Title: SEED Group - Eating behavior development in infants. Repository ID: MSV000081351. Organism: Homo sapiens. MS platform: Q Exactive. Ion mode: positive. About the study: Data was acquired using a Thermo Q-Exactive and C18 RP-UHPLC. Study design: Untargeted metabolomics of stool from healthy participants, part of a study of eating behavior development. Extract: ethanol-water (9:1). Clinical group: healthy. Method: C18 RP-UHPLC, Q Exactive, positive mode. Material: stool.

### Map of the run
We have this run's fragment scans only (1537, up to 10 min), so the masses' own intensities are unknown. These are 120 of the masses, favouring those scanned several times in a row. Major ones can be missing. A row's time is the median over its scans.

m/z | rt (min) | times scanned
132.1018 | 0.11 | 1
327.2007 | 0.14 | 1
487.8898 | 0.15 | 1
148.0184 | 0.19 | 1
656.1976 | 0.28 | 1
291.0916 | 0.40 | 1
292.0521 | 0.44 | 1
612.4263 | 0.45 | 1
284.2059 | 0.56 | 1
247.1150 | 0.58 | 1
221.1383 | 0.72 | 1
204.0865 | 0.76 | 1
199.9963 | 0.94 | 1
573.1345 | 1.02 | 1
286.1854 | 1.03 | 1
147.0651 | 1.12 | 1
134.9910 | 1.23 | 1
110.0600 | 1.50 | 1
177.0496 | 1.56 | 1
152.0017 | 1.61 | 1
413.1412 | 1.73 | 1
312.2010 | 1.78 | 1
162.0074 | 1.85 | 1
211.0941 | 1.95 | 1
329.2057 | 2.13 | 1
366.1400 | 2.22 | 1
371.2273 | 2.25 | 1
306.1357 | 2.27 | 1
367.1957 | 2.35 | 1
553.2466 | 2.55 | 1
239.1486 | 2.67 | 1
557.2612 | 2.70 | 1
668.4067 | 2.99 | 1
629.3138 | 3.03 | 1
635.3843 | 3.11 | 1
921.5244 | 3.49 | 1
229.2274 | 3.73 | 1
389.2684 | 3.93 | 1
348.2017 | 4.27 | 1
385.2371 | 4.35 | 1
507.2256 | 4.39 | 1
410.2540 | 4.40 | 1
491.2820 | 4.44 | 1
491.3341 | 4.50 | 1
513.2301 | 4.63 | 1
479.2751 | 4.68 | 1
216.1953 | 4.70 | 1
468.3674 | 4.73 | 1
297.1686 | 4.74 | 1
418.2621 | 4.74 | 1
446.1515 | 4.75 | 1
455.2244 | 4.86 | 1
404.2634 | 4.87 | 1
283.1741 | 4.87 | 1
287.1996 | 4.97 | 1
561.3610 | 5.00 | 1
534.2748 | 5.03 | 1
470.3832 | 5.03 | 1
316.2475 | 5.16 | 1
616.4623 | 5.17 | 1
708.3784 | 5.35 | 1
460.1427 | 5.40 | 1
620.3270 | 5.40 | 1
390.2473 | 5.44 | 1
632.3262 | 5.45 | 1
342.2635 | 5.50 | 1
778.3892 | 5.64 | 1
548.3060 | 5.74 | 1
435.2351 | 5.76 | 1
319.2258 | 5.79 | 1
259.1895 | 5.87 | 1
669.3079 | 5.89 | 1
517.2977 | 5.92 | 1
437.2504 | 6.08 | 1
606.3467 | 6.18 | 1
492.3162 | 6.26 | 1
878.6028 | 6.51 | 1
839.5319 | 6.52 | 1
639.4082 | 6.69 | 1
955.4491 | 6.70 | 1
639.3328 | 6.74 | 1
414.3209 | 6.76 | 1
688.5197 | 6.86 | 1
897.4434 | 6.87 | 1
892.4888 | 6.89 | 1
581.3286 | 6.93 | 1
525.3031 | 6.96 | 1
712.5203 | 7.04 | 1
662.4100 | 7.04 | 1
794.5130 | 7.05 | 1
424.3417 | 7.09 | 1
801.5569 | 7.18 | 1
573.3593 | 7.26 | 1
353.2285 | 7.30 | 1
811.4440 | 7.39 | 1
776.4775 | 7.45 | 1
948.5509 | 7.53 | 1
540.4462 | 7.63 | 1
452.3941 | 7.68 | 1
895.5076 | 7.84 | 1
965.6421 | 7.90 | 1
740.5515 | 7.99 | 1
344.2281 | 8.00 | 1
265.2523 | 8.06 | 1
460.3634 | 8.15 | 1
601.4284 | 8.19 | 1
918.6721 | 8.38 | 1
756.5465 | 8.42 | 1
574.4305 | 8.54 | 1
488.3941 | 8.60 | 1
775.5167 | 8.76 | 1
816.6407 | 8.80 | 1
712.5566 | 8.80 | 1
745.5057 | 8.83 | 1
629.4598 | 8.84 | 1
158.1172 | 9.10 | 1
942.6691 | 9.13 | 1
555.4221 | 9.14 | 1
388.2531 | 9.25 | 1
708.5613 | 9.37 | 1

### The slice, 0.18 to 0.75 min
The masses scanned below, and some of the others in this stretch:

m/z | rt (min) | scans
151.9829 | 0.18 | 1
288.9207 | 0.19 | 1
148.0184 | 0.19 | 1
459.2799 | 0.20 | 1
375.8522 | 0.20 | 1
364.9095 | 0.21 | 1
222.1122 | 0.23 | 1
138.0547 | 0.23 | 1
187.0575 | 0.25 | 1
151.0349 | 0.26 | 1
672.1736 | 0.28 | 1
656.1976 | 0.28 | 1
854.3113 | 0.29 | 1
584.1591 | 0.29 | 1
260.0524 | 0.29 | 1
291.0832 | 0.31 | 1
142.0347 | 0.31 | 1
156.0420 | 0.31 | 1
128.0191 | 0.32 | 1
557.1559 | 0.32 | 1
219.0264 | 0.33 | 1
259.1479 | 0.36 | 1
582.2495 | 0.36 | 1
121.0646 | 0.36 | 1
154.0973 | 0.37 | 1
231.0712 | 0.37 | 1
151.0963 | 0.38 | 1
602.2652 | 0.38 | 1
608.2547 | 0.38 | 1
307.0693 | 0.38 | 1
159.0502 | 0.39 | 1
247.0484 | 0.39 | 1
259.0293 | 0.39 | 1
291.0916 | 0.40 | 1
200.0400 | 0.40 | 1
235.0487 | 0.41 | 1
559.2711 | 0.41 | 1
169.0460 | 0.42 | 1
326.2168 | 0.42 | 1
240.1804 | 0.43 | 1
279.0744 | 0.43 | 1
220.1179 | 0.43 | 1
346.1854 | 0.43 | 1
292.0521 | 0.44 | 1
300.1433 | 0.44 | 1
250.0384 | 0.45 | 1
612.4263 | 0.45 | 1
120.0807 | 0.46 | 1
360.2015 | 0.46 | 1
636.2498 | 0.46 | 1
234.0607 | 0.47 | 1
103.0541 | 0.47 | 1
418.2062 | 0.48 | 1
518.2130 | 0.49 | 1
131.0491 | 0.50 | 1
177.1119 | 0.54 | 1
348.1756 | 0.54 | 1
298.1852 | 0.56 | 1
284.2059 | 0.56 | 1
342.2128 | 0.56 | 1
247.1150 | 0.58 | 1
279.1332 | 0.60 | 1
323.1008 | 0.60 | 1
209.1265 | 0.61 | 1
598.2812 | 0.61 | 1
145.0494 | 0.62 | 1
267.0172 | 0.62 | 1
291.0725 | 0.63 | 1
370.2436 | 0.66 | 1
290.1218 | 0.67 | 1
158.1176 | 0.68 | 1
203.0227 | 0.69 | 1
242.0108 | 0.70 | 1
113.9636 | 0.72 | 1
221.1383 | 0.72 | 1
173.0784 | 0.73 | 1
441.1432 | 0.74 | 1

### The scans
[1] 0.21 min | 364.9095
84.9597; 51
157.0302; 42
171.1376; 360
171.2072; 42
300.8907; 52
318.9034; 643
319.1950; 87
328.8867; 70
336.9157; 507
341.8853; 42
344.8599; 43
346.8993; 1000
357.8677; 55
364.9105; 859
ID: Reads as inorganic or metal-containing ion. (p = 0.80)

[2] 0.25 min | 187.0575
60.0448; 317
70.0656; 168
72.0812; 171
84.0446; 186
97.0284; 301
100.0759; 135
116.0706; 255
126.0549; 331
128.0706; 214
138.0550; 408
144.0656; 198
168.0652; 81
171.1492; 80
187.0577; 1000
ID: By mass alone: 84.0446 C4H6NO+. No confident formula. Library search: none.

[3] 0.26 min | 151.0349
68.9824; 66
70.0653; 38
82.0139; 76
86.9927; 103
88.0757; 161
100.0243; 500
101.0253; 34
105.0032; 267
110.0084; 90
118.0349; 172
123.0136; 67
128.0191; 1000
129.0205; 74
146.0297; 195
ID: Likely magnesium adduct ion: MgC5H7N2O2+. (p = 0.79)

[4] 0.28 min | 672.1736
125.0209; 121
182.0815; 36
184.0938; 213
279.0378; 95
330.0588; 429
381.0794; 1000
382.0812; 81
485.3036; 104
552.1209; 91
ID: [M+K]+ of C23H39NO19; probably Glycan 3'-Sialyllactose, CC(=O)NC1C(O)CC(OC2C(O)C(CO)OC(OC3C(CO)OC(O)C(O)C3O)C2O)(C(=O)O)OC1C(O)C(O)CO or a near isomer. (p = 0.72).
Peak formulas, by exact mass: 330.0588 C11H17KNO8+; 381.0794 C12H22KO11+
Possible structures for C23H39NO19 [M+K]+ (probability): Glycan 3'-Sialyllactose, CC(=O)NC1C(O)CC(OC2C(O)C(CO)OC(OC3C(CO)OC(O)C(O)C3O)C2O)(C(=O)O)OC1C(O)C(O)CO, p=36%; 3'-Sialyllactose, CC(=O)NC1C(O)CC(OC2C(O)C(CO)OC(OC(C(O)CO)C(O)C(O)C=O)C2O)(C(=O)O)OC1C(O)C(O)CO, p=8%; CC(=O)NC1C(O)CC(OC2C(CO)OC(OC3C(CO)OC(O)C(O)C3O)C(O)C2O)(C(=O)O)OC1C(O)C(O)CO, p=5%; Glycan 6'-Sialyllactose, CC(=O)NC1C(O)CC(OCC2OC(OC3C(CO)OC(O)C(O)C3O)C(O)C(O)C2O)(C(=O)O)OC1C(O)C(O)CO, p=4%; none of these, p=47%

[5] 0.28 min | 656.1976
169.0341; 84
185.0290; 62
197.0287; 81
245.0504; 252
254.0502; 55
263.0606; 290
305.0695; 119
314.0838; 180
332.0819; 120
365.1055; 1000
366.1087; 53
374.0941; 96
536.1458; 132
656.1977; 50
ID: Comes out with scan 4, and together they fit one molecule, C23H39NO19, as [M+K]+ there and [M+Na]+ here. [M+Na]+ of C23H39NO19; a weak lead is Glycan 3'-Sialyllactose, CC(=O)NC1C(O)CC(OC2C(O)C(CO)OC(OC3C(CO)OC(O)C(O)C3O)C2O)(C(=O)O)OC1C(O)C(O)CO or something close to it. A better scan would help confirm this. (p = 0.68).
Peak formulas, by exact mass: 169.0341 C4H9O7+; 185.0290 C4H9O8+; 197.0287 C5H9O8+; 245.0504 C6H13O10+; 254.0502 C7H12NO9+; 263.0606 C6H15O11+; 305.0695 C18H11NO4+•; 314.0838 C11H17NNaO8+; 332.0819 C9H18NO12+; 365.1055 C12H22NaO11+; 374.0941 C11H20NO13+; 656.1977 C23H39NNaO19+ (precursor)

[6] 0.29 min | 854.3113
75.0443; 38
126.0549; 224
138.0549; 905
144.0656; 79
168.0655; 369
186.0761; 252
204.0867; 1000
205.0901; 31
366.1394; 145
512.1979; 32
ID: Likely formula C32H55NO25 ([M+H]+, ion C32H56NO25+). (p = 0.99). Class: Organooxygen compounds.
Peak formulas, by exact mass: 126.0549 C6H8NO2+; 138.0549 C7H8NO2+; 144.0656 C6H10NO3+; 168.0655 C8H10NO3+; 186.0761 C8H12NO4+; 204.0867 C8H14NO5+; 366.1394 C14H24NO10+
Possible structures for C32H55NO25 [M+H]+ (probability): CC(=O)NC1C(OC2C(O)C(CO)OC(OC3C(CO)OC(O)C(O)C3O)C2O)OC(CO)C(OC2OC(C)C(O)C(O)C2O)C1OC1OC(CO)C(O)C(O)C1O, p=5%; Glycan LNFP III, CC(=O)NC1C(OC2C(O)C(CO)OC(OC3C(CO)OC(O)C(O)C3O)C2O)OC(CO)C(OC2OC(CO)C(O)C(O)C2O)C1OC1OC(C)C(O)C(O)C1O, p=5%; CC(=O)NC1C(OC2C(CO)OC(OC3C(CO)OC(O)C(O)C3O)C(O)C2O)OC(CO)C(OC2OC(CO)C(O)C(O)C2O)C1OC1OC(C)C(O)C(O)C1O, p=4%; Lacto-N-fucopentaose-2, CC(=O)NC1C(OC2C(O)C(CO)OC(OC(C(O)CO)C(O)C(O)C=O)C2O)OC(CO)C(OC2OC(C)C(O)C(O)C2O)C1OC1OC(CO)C(O)C(O)C1O, p=4%; none of these, p=82%

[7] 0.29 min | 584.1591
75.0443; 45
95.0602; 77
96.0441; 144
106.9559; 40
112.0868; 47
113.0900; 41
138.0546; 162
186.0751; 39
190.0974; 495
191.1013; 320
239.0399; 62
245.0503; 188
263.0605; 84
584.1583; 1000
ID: Ion formula probably C20H35KNO16+. A better scan would help confirm this.

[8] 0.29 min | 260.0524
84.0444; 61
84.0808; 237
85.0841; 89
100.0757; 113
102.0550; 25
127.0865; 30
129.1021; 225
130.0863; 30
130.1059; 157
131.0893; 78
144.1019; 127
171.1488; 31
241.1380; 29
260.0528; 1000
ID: Ion formula probably C8H15KNO6+. Another ion of the same compound would help confirm this.

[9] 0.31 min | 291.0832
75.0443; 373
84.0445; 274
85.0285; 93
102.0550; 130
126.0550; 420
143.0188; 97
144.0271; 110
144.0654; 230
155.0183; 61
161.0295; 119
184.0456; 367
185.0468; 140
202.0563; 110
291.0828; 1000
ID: By mass alone: 144.0654 C6H10NO3+, 126.0550 C6H8NO2+, 102.0550 C4H8NO2+, 85.0285 C4H5O2+, 84.0445 C4H6NO+, 75.0443 C3H7O2+. No confident formula. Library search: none.

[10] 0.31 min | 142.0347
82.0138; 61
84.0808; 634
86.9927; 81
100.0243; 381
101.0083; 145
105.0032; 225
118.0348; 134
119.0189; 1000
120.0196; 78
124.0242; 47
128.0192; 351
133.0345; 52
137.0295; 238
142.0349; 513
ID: Mass differences fit C2H2O to 100.0243. No confident formula. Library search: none.

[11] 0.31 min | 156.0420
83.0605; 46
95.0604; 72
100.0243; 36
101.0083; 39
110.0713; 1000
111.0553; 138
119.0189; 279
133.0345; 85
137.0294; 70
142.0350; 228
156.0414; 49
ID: No confident formula. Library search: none.

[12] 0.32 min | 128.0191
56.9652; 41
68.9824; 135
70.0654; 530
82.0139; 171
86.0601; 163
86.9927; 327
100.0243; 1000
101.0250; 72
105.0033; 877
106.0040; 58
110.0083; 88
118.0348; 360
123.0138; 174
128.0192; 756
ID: Likely magnesium adduct ion: MgC3H6NO3+. (p = 0.73)

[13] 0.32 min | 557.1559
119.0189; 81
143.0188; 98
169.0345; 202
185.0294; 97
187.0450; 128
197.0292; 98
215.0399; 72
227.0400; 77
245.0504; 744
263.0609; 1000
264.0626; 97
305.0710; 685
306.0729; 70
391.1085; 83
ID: Ranked ion formulas (unconfirmed): C18H29N4O16+, score 0.25; C28H30O10P+, score 0.20. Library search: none.

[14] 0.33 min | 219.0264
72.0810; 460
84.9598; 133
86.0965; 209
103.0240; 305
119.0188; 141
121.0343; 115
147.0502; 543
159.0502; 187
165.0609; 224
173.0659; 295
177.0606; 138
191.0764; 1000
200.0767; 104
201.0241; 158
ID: No confident formula. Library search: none.

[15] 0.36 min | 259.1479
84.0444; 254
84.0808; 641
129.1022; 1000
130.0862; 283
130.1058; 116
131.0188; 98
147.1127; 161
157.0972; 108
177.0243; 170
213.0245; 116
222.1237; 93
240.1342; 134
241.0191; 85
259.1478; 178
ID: Ranked ion formulas (unconfirmed): C12H23N2O2S+, score 0.58. Assuming C12H23N2O2S+: assigned product ions: 157.0972 C7H13N2O2+, 147.1127 C6H15N2O2+, 130.0862 C6H12NO2+, 129.1022 C6H13N2O+, 84.0808 C5H10N+, 84.0444 C4H6NO+. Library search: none.

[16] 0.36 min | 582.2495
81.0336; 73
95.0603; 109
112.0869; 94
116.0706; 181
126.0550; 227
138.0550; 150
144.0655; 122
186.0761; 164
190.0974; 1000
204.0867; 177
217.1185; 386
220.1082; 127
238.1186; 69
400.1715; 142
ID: By mass alone: 144.0655 C6H10NO3+, 138.0550 C7H8NO2+, 126.0550 C6H8NO2+, 116.0706 C5H10NO2+, 112.0869 C5H10N3+, 95.0603 C5H7N2+, 81.0336 C5H5O+. Ranked ion formulas (unconfirmed): C23H40N3O14+, score 0.42. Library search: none.

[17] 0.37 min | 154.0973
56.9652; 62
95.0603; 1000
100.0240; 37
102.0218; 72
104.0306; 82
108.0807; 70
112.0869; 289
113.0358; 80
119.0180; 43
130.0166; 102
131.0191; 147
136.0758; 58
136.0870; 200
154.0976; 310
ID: [M+H]+ of C7H11N3O; a weak lead is N-Acetylhistamine, CC(=O)NCCc1c[nH]cn1 or something close to it. (p = 0.61).
Peak formulas, by exact mass: 95.0603 C5H7N2+; 112.0869 C5H10N3+; 136.0870 C7H10N3+; 154.0976 C7H12N3O+ (precursor)
Possible structures for C7H11N3O [M+H]+ (probability): N-Acetylhistamine, CC(=O)NCCc1c[nH]cn1, p=48%; CC(=O)c1ncc(CCN)[nH]1 (in silico), p=3%; none of these, p=49%

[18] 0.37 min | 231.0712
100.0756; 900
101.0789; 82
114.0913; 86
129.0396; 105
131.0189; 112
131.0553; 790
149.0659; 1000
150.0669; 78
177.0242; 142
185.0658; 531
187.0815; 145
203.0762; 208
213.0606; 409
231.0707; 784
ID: Mass differences fit H2O to 213.0606, CO to 203.0762, CO2 to 187.0815, CH2O2 to 185.0658. No confident formula. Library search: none.

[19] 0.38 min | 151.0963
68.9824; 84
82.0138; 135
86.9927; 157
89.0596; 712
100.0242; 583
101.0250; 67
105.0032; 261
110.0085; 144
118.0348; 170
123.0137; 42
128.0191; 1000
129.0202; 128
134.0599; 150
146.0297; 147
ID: Ion formula C6H15O4+; adduct and structure open. Much of the strong signal is not assigned to this ion.

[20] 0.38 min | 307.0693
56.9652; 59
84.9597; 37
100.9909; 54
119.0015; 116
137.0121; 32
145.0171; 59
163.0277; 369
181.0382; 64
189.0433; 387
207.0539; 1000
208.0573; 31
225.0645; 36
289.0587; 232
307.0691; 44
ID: Reads as metal adduct ion. (p = 0.64)

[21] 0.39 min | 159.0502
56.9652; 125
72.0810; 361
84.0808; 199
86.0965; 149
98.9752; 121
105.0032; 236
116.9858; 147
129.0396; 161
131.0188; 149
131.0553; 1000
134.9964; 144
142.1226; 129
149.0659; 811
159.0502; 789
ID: Mass differences fit CO to 131.0553, C2H4 to 131.0188, CH2O to 129.0396. No confident formula. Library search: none.

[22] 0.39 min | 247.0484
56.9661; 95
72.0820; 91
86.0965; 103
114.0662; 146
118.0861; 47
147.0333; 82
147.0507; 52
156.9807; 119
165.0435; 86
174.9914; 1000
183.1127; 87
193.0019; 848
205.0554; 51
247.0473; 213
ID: Reads as metal adduct ion. (p = 0.75)

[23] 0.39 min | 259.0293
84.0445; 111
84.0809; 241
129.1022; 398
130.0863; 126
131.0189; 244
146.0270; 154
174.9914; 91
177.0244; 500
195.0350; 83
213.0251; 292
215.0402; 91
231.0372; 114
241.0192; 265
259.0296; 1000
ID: Mass differences fit H2O to 241.0192, CO2 to 215.0402, CH2O2 to 213.0251. No confident formula. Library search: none.

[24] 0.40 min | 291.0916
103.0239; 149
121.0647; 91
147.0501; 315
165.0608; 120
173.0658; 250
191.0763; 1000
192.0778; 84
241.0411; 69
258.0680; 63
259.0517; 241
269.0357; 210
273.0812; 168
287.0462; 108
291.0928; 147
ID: Mass differences fit H2O to 273.0812. By mass alone: 121.0647 C8H9O+. No confident formula. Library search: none.

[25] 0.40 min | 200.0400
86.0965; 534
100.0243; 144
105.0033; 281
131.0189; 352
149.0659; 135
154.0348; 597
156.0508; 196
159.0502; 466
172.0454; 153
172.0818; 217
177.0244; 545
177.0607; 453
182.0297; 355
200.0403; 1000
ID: Mass differences fit H2O to 182.0297, CO to 172.0454, CO2 to 156.0508, CH2O2 to 154.0348. No confident formula. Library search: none.

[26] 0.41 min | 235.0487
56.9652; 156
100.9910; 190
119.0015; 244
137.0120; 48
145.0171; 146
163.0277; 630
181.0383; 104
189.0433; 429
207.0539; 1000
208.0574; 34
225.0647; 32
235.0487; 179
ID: Reads as metal adduct ion. (p = 0.90)

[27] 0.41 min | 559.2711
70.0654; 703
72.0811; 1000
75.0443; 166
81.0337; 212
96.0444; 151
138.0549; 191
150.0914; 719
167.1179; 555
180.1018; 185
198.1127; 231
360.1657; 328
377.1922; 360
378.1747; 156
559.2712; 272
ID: By mass alone: 167.1179 C9H15N2O+, 150.0914 C9H12NO+, 138.0549 C7H8NO2+, 96.0444 C5H6NO+, 81.0337 C5H5O+, 75.0443 C3H7O2+, 72.0811 C4H10N+, 70.0654 C4H8N+. No confident formula. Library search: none.

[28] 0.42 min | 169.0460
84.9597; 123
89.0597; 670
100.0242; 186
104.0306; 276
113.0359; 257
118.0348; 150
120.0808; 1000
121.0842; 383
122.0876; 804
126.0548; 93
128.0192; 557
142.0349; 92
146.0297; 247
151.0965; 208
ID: By mass alone: 89.0597 C4H9O2+. No confident formula. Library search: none.

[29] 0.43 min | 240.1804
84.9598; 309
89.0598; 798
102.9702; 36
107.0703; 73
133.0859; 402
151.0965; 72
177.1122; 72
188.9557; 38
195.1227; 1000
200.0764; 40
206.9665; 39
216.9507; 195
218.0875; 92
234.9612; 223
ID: Tentatively 3,6,9,12-Tetraoxatetradecan-1-ol, CCOCCOCCOCCOCCO (C10H22O5, [M+NH4]+). (p = 0.70). Class: Organooxygen compounds.
Peak formulas, by exact mass: 89.0598 C4H9O2+; 107.0703 C4H11O3+; 151.0965 C6H15O4+; 177.1122 C8H17O4+; 195.1227 C8H19O5+
Possible structures for C10H22O5 [M+NH4]+ (probability): 3,6,9,12-Tetraoxatetradecan-1-ol, CCOCCOCCOCCOCCO, p=70%; none of these, p=30%

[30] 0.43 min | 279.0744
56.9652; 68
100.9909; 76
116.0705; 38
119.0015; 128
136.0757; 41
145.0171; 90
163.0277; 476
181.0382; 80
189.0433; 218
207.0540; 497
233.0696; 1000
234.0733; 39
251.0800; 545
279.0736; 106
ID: Reads as metal adduct ion. (p = 0.60)

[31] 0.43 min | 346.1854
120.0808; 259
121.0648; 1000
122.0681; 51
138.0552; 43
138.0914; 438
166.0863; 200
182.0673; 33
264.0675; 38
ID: Ion formula probably C16H28NO7+. Another ion of the same compound would help confirm this. (p = 0.59).
Peak formulas, by exact mass: 120.0808 C8H10N+; 121.0648 C8H9O+; 138.0552 C7H8NO2+; 138.0914 C8H12NO+; 166.0863 C9H12NO2+

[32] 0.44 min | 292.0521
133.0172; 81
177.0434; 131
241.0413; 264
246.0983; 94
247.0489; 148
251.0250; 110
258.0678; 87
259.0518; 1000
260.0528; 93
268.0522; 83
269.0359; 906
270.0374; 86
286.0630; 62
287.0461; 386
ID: Reads as metal adduct ion. (p = 0.60)

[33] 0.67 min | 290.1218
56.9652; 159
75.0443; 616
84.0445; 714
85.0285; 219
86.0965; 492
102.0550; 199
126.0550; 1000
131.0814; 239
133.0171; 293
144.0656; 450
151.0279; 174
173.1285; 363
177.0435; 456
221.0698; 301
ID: By mass alone: 144.0656 C6H10NO3+, 131.0814 C5H11N2O2+, 126.0550 C6H8NO2+, 102.0550 C4H8NO2+, 86.0965 C5H12N+, 85.0285 C4H5O2+, 84.0445 C4H6NO+, 75.0443 C3H7O2+. Ranked ion formulas (unconfirmed): C12H20NO7+, score 0.13. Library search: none.

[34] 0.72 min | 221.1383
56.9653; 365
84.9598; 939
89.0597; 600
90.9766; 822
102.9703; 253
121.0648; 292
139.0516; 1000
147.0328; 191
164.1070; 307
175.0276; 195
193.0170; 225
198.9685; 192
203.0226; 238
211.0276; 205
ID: By mass alone: 164.1070 C10H14NO+, 89.0597 C4H9O2+. No confident formula. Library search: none.

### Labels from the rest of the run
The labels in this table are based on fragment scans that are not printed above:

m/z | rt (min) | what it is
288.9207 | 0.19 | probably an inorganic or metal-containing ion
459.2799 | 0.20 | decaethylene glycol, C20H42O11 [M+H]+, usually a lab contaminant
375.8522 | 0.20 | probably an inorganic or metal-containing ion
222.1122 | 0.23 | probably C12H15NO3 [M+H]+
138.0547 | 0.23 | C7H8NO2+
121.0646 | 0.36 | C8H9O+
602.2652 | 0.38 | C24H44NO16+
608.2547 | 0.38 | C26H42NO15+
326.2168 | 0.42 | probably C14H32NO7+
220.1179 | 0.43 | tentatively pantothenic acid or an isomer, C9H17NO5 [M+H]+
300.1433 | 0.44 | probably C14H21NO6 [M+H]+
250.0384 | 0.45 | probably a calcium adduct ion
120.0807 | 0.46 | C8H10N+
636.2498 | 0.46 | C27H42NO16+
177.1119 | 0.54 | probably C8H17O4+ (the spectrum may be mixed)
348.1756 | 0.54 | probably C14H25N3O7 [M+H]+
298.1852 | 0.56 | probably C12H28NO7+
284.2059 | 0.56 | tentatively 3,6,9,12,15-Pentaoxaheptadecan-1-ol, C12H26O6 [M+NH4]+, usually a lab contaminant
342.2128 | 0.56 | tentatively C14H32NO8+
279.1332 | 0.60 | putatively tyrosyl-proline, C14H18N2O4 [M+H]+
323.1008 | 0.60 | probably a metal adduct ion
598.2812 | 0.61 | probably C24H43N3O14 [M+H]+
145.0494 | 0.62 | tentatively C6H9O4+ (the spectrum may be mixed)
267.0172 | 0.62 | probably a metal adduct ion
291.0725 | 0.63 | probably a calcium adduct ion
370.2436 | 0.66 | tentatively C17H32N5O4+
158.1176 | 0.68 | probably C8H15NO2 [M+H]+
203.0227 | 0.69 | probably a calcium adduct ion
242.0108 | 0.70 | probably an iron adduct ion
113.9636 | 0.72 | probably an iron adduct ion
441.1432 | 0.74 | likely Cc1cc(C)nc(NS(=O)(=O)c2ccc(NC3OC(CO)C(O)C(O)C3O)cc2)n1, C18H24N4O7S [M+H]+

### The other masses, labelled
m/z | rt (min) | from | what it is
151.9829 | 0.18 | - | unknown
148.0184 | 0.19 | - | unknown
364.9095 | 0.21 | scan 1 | probably an inorganic or metal-containing ion
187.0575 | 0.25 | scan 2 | unknown
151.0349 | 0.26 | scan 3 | probably a magnesium adduct ion
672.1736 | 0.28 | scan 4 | likely Glycan 3'-Sialyllactose or an isomer, C23H39NO19 [M+K]+
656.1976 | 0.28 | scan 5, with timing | probably [M+Na]+ of the molecule that gives 672.1736 (likely Glycan 3'-Sialyllactose or an isomer)
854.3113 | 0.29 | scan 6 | probably C32H55NO25 [M+H]+
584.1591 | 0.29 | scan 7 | tentatively C20H35KNO16+
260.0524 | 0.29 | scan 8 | tentatively C8H15KNO6+
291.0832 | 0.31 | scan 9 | unknown
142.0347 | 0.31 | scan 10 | unknown
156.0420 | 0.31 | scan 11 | unknown
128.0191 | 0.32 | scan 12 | probably a magnesium adduct ion
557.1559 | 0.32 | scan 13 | unknown
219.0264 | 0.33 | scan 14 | unknown
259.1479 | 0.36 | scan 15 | unknown
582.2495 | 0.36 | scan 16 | unknown
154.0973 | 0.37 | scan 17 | tentatively N-Acetylhistamine or an isomer, C7H11N3O [M+H]+
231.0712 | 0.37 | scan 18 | unknown
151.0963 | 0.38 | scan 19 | probably C6H15O4+ (the spectrum may be mixed)
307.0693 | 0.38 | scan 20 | probably a metal adduct ion
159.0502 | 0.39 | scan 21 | unknown
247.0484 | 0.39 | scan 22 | probably a metal adduct ion
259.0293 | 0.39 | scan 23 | unknown
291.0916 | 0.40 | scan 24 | unknown
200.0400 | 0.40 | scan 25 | unknown
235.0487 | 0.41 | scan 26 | probably a metal adduct ion
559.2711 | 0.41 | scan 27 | unknown
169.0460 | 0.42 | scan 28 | unknown
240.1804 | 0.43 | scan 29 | tentatively 3,6,9,12-Tetraoxatetradecan-1-ol, C10H22O5 [M+NH4]+, usually a lab contaminant
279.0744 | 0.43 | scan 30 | probably a metal adduct ion
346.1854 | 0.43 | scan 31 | tentatively C16H28NO7+
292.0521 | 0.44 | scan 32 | probably a metal adduct ion
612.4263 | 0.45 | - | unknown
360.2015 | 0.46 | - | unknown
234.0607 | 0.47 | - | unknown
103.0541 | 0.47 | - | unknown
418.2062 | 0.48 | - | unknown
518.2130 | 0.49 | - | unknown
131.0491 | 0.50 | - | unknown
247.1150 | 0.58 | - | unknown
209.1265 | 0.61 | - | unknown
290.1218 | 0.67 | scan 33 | unknown
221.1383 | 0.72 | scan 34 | unknown
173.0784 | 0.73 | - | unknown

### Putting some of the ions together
- At 0.28 min, 2 masses probably come from one molecule, likely Glycan 3'-Sialyllactose or an isomer (C23H39NO19): 672.1736 [M+K]+ and 656.1976 [M+Na]+.